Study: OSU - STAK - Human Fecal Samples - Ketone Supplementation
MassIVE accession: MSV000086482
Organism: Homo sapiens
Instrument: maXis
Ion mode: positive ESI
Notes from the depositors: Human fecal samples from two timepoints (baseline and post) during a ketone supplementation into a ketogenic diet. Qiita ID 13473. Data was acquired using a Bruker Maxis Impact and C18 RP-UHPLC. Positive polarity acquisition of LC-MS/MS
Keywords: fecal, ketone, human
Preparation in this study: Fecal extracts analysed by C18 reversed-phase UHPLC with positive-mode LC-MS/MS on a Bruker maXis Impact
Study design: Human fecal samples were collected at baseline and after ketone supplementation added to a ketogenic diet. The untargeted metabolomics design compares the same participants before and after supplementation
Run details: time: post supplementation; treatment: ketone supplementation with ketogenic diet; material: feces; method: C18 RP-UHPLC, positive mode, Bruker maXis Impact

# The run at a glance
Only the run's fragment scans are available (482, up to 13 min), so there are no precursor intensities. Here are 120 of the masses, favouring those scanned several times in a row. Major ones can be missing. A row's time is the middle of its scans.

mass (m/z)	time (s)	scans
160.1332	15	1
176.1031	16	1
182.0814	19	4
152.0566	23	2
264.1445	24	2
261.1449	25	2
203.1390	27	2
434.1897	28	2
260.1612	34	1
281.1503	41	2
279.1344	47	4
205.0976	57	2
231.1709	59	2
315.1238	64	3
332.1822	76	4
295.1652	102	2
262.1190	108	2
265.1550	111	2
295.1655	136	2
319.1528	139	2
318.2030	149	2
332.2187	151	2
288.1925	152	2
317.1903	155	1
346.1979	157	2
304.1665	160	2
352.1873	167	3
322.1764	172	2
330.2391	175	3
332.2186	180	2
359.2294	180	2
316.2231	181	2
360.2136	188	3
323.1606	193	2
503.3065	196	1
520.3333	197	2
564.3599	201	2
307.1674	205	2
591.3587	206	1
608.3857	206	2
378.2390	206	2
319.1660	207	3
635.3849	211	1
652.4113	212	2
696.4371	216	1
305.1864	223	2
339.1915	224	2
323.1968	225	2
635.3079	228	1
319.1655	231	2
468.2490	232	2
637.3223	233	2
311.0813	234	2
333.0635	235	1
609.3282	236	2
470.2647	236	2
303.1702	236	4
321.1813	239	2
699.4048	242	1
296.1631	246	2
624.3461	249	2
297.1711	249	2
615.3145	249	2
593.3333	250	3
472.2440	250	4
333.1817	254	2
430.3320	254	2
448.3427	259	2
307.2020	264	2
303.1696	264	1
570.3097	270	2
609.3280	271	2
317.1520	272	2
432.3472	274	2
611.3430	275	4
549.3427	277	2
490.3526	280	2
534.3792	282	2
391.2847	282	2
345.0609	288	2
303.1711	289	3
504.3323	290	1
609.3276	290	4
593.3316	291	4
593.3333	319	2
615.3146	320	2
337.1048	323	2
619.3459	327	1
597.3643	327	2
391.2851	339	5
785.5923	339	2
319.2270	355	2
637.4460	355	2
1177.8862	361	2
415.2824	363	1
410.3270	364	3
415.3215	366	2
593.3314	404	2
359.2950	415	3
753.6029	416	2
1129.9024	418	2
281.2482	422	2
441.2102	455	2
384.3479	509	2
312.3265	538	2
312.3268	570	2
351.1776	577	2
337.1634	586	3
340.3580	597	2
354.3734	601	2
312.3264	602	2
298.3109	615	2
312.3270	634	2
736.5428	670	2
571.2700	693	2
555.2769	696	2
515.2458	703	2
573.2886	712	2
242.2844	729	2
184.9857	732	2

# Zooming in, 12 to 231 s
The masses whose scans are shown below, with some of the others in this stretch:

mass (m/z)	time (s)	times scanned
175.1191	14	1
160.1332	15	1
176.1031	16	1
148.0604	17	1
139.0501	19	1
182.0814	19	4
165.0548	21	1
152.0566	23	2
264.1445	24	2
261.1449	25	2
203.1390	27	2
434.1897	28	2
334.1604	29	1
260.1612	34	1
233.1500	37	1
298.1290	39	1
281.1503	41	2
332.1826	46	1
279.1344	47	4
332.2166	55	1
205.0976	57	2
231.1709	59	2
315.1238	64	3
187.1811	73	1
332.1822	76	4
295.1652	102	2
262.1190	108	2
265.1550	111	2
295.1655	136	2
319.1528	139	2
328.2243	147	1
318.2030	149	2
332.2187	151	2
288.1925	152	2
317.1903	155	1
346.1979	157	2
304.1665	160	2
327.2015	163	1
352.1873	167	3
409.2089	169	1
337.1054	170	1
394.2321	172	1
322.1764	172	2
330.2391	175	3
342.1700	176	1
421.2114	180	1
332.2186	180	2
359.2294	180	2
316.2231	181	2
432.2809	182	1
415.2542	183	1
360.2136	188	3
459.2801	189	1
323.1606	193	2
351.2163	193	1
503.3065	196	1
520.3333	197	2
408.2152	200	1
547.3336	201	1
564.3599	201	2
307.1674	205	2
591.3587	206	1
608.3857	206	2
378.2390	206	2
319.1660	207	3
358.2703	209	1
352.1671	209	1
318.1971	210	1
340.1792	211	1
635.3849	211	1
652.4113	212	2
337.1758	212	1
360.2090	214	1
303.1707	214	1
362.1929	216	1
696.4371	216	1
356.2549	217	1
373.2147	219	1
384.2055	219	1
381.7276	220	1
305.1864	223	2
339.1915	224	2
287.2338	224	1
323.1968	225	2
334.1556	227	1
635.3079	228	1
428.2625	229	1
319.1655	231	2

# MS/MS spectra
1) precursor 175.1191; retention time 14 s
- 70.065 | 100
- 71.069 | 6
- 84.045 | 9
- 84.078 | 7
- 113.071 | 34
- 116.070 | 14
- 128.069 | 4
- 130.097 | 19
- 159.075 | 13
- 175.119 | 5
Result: Likely Arginine, NC(N)=NCCCC(N)C(=O)O (C6H14N4O2, [M+H]+). Likely class: Carboxylic acids and derivatives.
Structure candidates for C6H14N4O2 [M+H]+, most likely first: Arginine, NC(N)=NCCCC(N)C(=O)O, p=83%; something else, p=17%
Fragment ions: 70.065 C4H8N+; 84.045 C4H6NO+ (loss of C2H9N3O); 113.071 C5H9N2O+ (loss of CH6N2O); 116.070 C5H10NO2+ (loss of CH5N3); 130.097 C5H12N3O+ (loss of CH3NO); 175.119 C6H15N4O2+ (precursor)

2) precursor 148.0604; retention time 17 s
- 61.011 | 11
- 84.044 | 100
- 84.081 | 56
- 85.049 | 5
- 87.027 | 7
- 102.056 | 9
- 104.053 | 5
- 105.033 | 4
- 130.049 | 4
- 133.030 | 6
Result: Best structure, with high confidence: glutamic acid, NC(CCC(=O)O)C(=O)O (C5H9NO4, [M+H]+). Likely class: Carboxylic acids and derivatives. This scan alone may not settle the call.
Structure candidates for C5H9NO4 [M+H]+, most likely first: glutamic acid, NC(CCC(=O)O)C(=O)O, p=92%; something else, p=8%
Fragment ions: 84.044 C4H6NO+ (loss of CH2O2 + H2O); 130.049 C5H8NO3+ (loss of H2O)

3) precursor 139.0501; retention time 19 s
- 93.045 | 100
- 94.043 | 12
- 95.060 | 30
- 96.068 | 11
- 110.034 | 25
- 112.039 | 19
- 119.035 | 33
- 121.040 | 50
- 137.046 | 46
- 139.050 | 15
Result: Likely Urocanic acid, O=C(O)C=Cc1cnc[nH]1 (C6H6N2O2, [M+H]+). Likely class: Azoles.
Structure candidates for C6H6N2O2 [M+H]+, most likely first: Urocanic acid, O=C(O)C=Cc1cnc[nH]1, p=83%; 2-(1H-pyrimidin-6-ylidene)acetic acid, O=C(O)C=C1C=CN=CN1, p=6%; something else, p=11%
Fragment ions: 93.045 C5H5N2+ (loss of CH2O2); 95.060 C5H7N2+ (loss of CO2); 112.039 C5H6NO2+ (loss of HCN); 121.040 C6H5N2O+ (loss of H2O)

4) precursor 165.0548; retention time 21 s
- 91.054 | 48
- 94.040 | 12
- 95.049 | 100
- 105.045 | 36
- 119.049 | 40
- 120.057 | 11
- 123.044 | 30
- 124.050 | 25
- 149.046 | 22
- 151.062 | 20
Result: The ion is C9H9O3+. This scan alone may not settle the call.
Fragment ions: 91.054 C7H7+ (loss of C2H2O3); 95.049 C6H7O+ (loss of C3H2O2); 119.049 C8H7O+ (loss of CH2O2); 120.057 C8H8O+•; 123.044 C7H7O2+ (loss of C2H2O)

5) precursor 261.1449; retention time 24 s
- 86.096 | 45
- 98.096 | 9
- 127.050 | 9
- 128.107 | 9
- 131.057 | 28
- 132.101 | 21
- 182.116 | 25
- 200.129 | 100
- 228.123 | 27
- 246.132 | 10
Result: Ion formula probably C11H21N2O5+.
Fragment ions: 86.096 C5H12N+; 98.096 C6H12N+; 127.050 C5H7N2O2+; 128.107 C7H14NO+; 132.101 C6H14NO2+; 200.129 C10H18NO3+ (loss of CH3NO2)

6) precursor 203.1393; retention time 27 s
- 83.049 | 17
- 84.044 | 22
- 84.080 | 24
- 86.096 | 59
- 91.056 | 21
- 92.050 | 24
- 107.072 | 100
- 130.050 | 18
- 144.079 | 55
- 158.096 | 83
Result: The ion is C9H19N2O3+. This scan alone may not settle the call.
Fragment ions: 83.049 C5H7O+; 84.044 C4H6NO+; 84.080 C5H10N+; 86.096 C5H12N+; 92.050 C6H6N+; 107.072 C7H9N+•; 130.050 C5H8NO3+ (loss of C4H11N)

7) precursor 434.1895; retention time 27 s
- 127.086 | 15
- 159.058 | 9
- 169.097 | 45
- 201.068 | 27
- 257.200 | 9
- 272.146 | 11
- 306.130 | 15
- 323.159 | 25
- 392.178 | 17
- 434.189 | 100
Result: Likely formula C17H31N5O4S2 ([M+H]+, ion C17H32N5O4S2+).
Fragment ions: 127.086 C6H11N2O+; 159.058 C6H11N2OS+; 169.097 C8H13N2O2+; 201.068 C8H13N2O2S+; 306.130 C12H24N3O2S2+; 392.178 C15H30N5O3S2+ (loss of C2H2O); 434.189 C17H32N5O4S2+ (precursor)

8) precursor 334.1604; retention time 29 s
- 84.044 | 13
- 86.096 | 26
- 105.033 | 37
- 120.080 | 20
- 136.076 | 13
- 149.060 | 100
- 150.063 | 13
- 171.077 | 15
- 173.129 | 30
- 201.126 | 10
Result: Low-mass fragments fit 171.077 C7H11N2O3+, 136.076 C8H10NO+, 86.096 C5H12N+, 84.044 C4H6NO+.

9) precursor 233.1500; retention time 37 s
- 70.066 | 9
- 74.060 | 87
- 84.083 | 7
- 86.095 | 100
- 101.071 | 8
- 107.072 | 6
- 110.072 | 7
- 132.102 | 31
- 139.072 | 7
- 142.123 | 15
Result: Tentatively Threonylleucine, CC(C)CC(NC(=O)C(N)C(C)O)C(=O)O or a related isomer (C10H20N2O4, [M+H]+). Likely class: Carboxylic acids and derivatives.
Structure candidates for C10H20N2O4 [M+H]+, most likely first: Threonylleucine, CC(C)CC(NC(=O)C(N)C(C)O)C(=O)O, p=49%; Thr-Ile, CCC(C)C(NC(=O)C(N)C(C)O)C(=O)O, p=7%; something else, p=44%
Fragment ions: 70.066 C4H8N+; 74.060 C3H8NO+; 86.095 C5H12N+; 101.071 C4H9N2O+; 132.102 C6H14NO2+; 139.072 C3H11N2O4+ (loss of C7H10); 142.123 C8H16NO+ (loss of C2H5NO3)

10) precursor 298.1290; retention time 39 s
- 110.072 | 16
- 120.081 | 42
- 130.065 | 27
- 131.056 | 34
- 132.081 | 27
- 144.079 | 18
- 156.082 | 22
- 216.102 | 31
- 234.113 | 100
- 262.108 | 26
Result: Likely formula C14H19NO6 ([M+H]+, ion C14H20NO6+).

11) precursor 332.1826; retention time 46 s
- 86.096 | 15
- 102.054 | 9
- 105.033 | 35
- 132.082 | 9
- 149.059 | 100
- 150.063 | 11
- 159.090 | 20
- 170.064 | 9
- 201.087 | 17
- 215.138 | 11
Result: Low-mass fragments fit 86.096 C5H12N+.

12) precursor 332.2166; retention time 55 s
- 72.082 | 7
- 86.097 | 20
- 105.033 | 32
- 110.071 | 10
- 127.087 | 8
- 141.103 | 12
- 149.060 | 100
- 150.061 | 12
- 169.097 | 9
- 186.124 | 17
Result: Low-mass fragments fit 127.087 C6H11N2O+, 110.071 C5H8N3+, 86.097 C5H12N+.

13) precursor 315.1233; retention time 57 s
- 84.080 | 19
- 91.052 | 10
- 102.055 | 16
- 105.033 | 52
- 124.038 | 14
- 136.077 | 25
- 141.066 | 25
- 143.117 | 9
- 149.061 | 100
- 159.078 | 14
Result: Low-mass fragments fit 102.055 C4H8NO2+, 84.080 C5H10N+.

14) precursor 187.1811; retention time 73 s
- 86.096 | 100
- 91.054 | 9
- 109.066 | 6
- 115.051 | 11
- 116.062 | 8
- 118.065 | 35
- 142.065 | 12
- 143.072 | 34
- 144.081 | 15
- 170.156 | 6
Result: Likely formula C10H22N2O ([M+H]+, ion C10H23N2O+). Much of the strong signal is not assigned to this ion.

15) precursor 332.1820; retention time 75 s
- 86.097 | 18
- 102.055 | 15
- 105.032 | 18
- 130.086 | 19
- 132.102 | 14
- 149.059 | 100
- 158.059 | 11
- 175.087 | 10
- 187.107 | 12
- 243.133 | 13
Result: Likely formula C14H25N3O6 ([M+H]+, ion C14H26N3O6+).
Fragment ions: 86.097 C5H12N+; 102.055 C4H8NO2+; 105.032 C5H3N3+•; 130.086 C6H12NO2+; 132.102 C6H14NO2+; 149.059 C9H9O2+; 175.087 C10H11N2O+; 187.107 C8H15N2O3+; 243.133 C11H19N2O4+ (loss of C3H7NO2)

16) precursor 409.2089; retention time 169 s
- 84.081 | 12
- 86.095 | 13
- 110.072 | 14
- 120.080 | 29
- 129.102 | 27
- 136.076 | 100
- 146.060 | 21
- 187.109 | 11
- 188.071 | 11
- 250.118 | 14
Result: Tentatively Tyr-Leu-Asn, CC(C)CC(NC(=O)C(N)Cc1ccc(O)cc1)C(=O)NC(CC(N)=O)C(=O)O or a related isomer (C19H28N4O6, [M+H]+).
Fragment ions: 84.081 C5H10N+; 110.072 C5H8N3+; 120.080 C8H10N+; 129.102 C6H13N2O+; 136.076 C8H10NO+; 146.060 C9H8NO+; 188.071 C11H10NO2+; 250.118 C12H16N3O3+

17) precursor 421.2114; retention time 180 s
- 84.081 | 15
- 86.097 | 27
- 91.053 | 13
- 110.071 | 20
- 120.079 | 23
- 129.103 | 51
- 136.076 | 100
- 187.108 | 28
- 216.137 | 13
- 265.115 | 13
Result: Low-mass fragments fit 136.076 C8H10NO+, 129.103 C6H13N2O+, 110.071 C5H8N3+, 86.097 C5H12N+, 84.081 C5H10N+.

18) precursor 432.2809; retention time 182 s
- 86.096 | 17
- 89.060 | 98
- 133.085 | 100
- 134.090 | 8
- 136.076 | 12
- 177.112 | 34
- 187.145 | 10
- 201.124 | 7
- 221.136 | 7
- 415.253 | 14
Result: Likely Nonaethylene glycol, OCCOCCOCCOCCOCCOCCOCCOCCOCCO (C18H38O10, [M+NH4]+). Likely class: Organooxygen compounds.
Structure candidates for C18H38O10 [M+NH4]+, most likely first: Nonaethylene glycol, OCCOCCOCCOCCOCCOCCOCCOCCOCCO, p=83%; something else, p=17%
Fragment ions: 89.060 C4H9O2+; 133.085 C6H13O3+; 177.112 C8H17O4+; 415.253 C18H39O10+ (loss of NH3)

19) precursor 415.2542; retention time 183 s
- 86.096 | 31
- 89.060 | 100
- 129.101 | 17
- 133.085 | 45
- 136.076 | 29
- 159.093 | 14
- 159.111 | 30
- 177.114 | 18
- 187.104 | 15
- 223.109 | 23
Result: Comes out with scan 18, and the two masses fit one molecule, C18H38O10, as [M+NH4]+ there and [M+H]+ here. Without that clue: Low-mass fragments fit 136.076 C8H10NO+, 89.060 C4H9O2+, 86.096 C5H12N+.

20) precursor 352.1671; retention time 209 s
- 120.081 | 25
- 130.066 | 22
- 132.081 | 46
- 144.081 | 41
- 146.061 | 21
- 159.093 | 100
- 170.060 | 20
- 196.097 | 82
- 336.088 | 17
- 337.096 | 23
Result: Formula candidates: C17H23FN3O4+ 0.73. The first would be C17H22FN3O4 as [M+H]+. Assuming C17H23FN3O4+: assigned ions: 159.093 C7H12FN2O+, 146.061 C6H9FNO2+, 144.081 C10H10N+, 130.066 C6H9FNO+, 120.081 C8H10N+.

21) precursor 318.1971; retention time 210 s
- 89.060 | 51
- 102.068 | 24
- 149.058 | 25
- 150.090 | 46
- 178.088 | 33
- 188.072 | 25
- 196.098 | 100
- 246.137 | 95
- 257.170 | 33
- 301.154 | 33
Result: Low-mass fragments fit 89.060 C4H9O2+.

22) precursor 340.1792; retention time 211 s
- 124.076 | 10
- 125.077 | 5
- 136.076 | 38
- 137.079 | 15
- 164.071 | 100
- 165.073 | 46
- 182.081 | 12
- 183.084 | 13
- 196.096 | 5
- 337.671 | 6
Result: Formula candidates: C14H30NO6S+ 0.24. Low-mass fragments fit 136.076 C8H10NO+, 124.076 C7H10NO+.

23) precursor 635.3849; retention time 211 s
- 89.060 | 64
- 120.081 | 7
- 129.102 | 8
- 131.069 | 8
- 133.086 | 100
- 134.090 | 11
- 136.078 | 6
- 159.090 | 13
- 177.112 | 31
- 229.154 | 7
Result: Likely HO-PEG14-OH, OCCOCCOCCOCCOCCOCCOCCOCCOCCOCCOCCOCCOCCOCCO (C28H58O15, [M+H]+). Likely class: Organooxygen compounds. This scan alone may not settle the call.
Structure candidates for C28H58O15 [M+H]+, most likely first: HO-PEG14-OH, OCCOCCOCCOCCOCCOCCOCCOCCOCCOCCOCCOCCOCCOCCO, p=79%; COC(COCCO)COCC(COCC(COCC(COCC(COCC(COCCO)OC)OC)OC)OC)OC, p=3%; something else, p=18%
Fragment ions: 89.060 C4H9O2+; 133.086 C6H13O3+; 177.112 C8H17O4+

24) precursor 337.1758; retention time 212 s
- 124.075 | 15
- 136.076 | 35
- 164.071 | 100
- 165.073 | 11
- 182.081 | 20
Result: Ion formula probably C17H25N2O5+.
Fragment ions: 124.075 C7H10NO+; 136.076 C8H10NO+; 164.071 C9H10NO2+; 182.081 C9H12NO3+

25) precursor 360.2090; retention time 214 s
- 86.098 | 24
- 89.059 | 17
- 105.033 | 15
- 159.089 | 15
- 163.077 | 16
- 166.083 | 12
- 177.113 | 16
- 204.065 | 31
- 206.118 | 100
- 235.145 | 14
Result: Low-mass fragments fit 89.059 C4H9O2+.

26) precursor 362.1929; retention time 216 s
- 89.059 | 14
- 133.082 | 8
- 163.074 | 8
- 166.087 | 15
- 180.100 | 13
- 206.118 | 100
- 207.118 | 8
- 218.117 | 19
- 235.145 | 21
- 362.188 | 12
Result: Formula candidates: C15H28N3O7+ 0.20.

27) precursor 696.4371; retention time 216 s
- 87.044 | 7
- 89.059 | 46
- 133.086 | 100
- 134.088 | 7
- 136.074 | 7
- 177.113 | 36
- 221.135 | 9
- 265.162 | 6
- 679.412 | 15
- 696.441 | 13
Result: Likely HO-PEG15-OH, OCCOCCOCCOCCOCCOCCOCCOCCOCCOCCOCCOCCOCCOCCOCCO (C30H62O16, [M+NH4]+). Likely class: Organooxygen compounds.
Structure candidates for C30H62O16 [M+NH4]+, most likely first: HO-PEG15-OH, OCCOCCOCCOCCOCCOCCOCCOCCOCCOCCOCCOCCOCCOCCOCCO, p=73%; something else, p=27%
Fragment ions: 87.044 C4H7O2+; 89.059 C4H9O2+; 133.086 C6H13O3+; 177.113 C8H17O4+; 679.412 C30H63O16+ (loss of NH3); 696.441 C30H66NO16+ (precursor)

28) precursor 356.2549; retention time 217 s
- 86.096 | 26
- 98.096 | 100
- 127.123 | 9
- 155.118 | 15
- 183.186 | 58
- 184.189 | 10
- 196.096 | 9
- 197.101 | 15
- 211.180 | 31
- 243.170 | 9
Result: Ion formula probably C18H34N3O4+.
Fragment ions: 86.096 C5H12N+; 98.096 C6H12N+; 127.123 C7H15N2+; 155.118 C8H15N2O+; 183.186 C11H23N2+; 196.096 C10H14NO3+; 211.180 C12H23N2O+; 243.170 C12H23N2O3+

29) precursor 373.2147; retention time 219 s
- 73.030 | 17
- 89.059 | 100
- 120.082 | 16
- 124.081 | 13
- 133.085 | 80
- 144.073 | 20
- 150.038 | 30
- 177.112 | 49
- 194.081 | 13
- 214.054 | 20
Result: Reads as magnesium adduct ion (MgC17H35NO4S+).

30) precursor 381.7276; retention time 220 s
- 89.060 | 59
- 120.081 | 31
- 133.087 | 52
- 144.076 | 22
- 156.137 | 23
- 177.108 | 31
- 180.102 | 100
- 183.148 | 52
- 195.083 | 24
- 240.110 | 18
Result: Low-mass fragments fit 120.081 C8H10N+, 89.060 C4H9O2+.

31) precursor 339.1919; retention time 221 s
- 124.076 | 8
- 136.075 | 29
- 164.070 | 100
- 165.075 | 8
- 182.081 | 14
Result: Formula candidates: C17H27N2O5+ 0.81. The first would be C17H26N2O5 as [M+H]+. Assuming C17H27N2O5+: peaks explained: 182.081 C9H12NO3+, 164.070 C9H10NO2+, 136.075 C8H10NO+, 124.076 C7H10NO+.

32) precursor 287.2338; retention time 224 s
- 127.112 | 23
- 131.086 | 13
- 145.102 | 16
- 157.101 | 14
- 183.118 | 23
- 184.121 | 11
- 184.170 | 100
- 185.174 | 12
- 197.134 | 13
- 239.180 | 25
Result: Tentatively carboxymethyl-dimethyl-[3-(octanoylamino)propyl]azanium, CCCCCCCC(=O)NCCC[N+](C)(C)CC(=O)[O-] (C15H30N2O3, [M+H]+).
Structure candidates for C15H30N2O3 [M+H]+, most likely first: carboxymethyl-dimethyl-[3-(octanoylamino)propyl]azanium, CCCCCCCC(=O)NCCC[N+](C)(C)CC(=O)[O-], p=56%; something else, p=44%
Fragment ions: 127.112 C8H15O+; 131.086 C10H11+; 145.102 C11H13+; 157.101 C12H13+; 184.170 C11H22NO+

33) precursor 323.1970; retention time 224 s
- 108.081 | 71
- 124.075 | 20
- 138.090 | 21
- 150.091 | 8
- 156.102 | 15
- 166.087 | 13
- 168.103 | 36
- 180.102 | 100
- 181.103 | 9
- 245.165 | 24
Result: Ion formula probably C17H27N2O4+.
Fragment ions: 108.081 C7H10N+; 124.075 C7H10NO+; 138.090 C8H12NO+; 150.091 C9H12NO+; 156.102 C8H14NO2+; 166.087 C9H12NO2+; 180.102 C10H14NO2+; 245.165 C15H21N2O+ (loss of C2H6O3)

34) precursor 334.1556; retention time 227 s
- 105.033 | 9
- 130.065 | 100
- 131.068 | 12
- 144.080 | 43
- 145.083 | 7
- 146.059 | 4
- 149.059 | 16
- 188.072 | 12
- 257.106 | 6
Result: Tentatively O=C(O)C(Cc1c[nH]c2ccccc12)NCc1c[nH]c2ccccc12 (C20H19N3O2, [M+H]+). Likely class: Indoles and derivatives.
Structure candidates for C20H19N3O2 [M+H]+, most likely first: O=C(O)C(Cc1c[nH]c2ccccc12)NCc1c[nH]c2ccccc12, p=64%; something else, p=36%
Fragment ions: 105.033 C7H5O+; 130.065 C9H8N+; 144.080 C10H10N+; 146.059 C9H8NO+; 149.059 C9H9O2+; 257.106 C18H13N2+ (loss of C2H7NO2)

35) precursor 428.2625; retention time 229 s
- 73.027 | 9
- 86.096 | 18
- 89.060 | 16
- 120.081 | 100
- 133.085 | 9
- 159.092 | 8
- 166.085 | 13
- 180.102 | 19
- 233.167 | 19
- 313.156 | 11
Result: Low-mass fragments fit 159.092 C10H11N2+, 120.081 C8H10N+, 89.060 C4H9O2+, 86.096 C5H12N+.

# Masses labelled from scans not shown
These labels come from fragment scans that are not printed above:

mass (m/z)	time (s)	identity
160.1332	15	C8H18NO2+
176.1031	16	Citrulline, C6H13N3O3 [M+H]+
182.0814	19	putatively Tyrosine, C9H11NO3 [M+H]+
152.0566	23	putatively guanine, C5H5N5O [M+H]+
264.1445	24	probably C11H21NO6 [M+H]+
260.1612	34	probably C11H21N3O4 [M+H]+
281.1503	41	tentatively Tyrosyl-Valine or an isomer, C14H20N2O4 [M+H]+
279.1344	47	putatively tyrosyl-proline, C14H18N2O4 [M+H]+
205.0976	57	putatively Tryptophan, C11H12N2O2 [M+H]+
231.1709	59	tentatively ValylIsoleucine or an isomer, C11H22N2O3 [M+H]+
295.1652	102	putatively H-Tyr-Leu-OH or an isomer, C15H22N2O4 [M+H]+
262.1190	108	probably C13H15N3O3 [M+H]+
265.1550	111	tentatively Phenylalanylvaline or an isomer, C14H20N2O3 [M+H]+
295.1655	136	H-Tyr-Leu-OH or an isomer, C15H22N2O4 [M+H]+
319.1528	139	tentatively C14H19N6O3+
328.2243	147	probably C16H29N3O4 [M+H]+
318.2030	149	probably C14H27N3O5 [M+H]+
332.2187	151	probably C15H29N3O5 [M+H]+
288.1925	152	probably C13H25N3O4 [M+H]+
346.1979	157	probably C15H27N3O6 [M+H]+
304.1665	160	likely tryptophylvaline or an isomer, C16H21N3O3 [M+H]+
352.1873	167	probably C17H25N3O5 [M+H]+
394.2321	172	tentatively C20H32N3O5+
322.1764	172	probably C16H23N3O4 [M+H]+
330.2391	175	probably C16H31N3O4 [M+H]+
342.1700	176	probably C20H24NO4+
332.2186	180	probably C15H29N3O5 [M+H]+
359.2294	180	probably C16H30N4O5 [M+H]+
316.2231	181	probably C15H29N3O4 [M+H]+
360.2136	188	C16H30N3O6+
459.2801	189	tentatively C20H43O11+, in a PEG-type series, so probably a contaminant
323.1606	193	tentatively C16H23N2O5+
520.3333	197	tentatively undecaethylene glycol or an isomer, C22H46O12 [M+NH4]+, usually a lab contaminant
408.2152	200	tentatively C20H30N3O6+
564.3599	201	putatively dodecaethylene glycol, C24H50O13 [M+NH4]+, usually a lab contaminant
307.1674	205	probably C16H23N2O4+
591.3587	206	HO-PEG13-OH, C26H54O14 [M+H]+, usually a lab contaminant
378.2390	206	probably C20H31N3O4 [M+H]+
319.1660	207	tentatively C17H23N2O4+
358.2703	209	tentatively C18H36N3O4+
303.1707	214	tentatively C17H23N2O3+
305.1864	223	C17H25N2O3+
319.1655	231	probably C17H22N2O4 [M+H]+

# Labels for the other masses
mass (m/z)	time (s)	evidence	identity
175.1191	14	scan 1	likely Arginine, C6H14N4O2 [M+H]+
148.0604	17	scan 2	likely glutamic acid, C5H9NO4 [M+H]+
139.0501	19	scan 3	likely Urocanic acid, C6H6N2O2 [M+H]+
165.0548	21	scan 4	probably C9H9O3+
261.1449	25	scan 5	tentatively C11H21N2O5+
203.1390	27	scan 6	probably C9H19N2O3+
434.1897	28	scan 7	probably C17H31N5O4S2 [M+H]+
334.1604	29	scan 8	no label
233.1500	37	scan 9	tentatively Threonylleucine or an isomer, C10H20N2O4 [M+H]+
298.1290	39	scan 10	probably C14H19NO6 [M+H]+
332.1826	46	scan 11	no label
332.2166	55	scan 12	no label
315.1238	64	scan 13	no label
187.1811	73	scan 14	probably C10H22N2O [M+H]+ (the spectrum may be mixed)
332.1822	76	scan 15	probably C14H25N3O6 [M+H]+
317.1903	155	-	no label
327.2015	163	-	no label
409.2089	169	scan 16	tentatively Tyr-Leu-Asn or an isomer, C19H28N4O6 [M+H]+
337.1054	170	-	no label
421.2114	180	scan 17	no label
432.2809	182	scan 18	likely Nonaethylene glycol, C18H38O10 [M+NH4]+, usually a lab contaminant
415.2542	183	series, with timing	probably [M+H]+ of the molecule that gives 432.2809 (likely Nonaethylene glycol), usually a lab contaminant
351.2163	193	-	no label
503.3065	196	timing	probably [M+H]+ of the molecule that gives 520.3333 (tentatively undecaethylene glycol or an isomer), usually a lab contaminant
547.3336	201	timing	probably [M+H]+ of the molecule that gives 564.3599 (putatively dodecaethylene glycol), usually a lab contaminant
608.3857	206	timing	probably [M+NH4]+ of the molecule that gives 591.3587 (HO-PEG13-OH), usually a lab contaminant
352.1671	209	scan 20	no label
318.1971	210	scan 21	no label
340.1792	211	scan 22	no label
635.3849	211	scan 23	likely HO-PEG14-OH, C28H58O15 [M+H]+, usually a lab contaminant
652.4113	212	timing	probably [M+NH4]+ of the molecule that gives 635.3849 (likely HO-PEG14-OH), usually a lab contaminant
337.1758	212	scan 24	tentatively C17H25N2O5+
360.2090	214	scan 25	no label
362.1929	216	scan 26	no label
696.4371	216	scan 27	likely HO-PEG15-OH, C30H62O16 [M+NH4]+, usually a lab contaminant
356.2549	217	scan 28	tentatively C18H34N3O4+
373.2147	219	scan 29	probably a magnesium adduct ion
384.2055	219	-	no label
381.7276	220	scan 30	no label
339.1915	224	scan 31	no label
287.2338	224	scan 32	tentatively carboxymethyl-dimethyl-[3-(octanoylamino)propyl]azanium, C15H30N2O3 [M+H]+, usually a lab contaminant
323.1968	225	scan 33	tentatively C17H27N2O4+
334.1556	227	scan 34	tentatively O=C(O)C(Cc1c[nH]c2ccccc12)NCc1c[nH]c2ccccc12, C20H19N3O2 [M+H]+
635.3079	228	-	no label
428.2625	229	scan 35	no label

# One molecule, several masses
- At 182 s, 2 masses probably come from one molecule, likely Nonaethylene glycol (C18H38O10), usually a lab contaminant: 432.2809 [M+NH4]+ and 415.2542 [M+H]+.
- At 197 s, 2 masses probably come from one molecule, tentatively undecaethylene glycol or an isomer (C22H46O12), usually a lab contaminant: 520.3333 [M+NH4]+ and 503.3065 [M+H]+.
- At 201 s, 2 masses probably come from one molecule, putatively dodecaethylene glycol (C24H50O13), usually a lab contaminant: 564.3599 [M+NH4]+ and 547.3336 [M+H]+.
- At 206 s, 2 masses probably come from one molecule, HO-PEG13-OH (C26H54O14), usually a lab contaminant: 591.3587 [M+H]+ and 608.3857 [M+NH4]+.
- At 211 s, 2 masses probably come from one molecule, likely HO-PEG14-OH (C28H58O15), usually a lab contaminant: 635.3849 [M+H]+ and 652.4113 [M+NH4]+.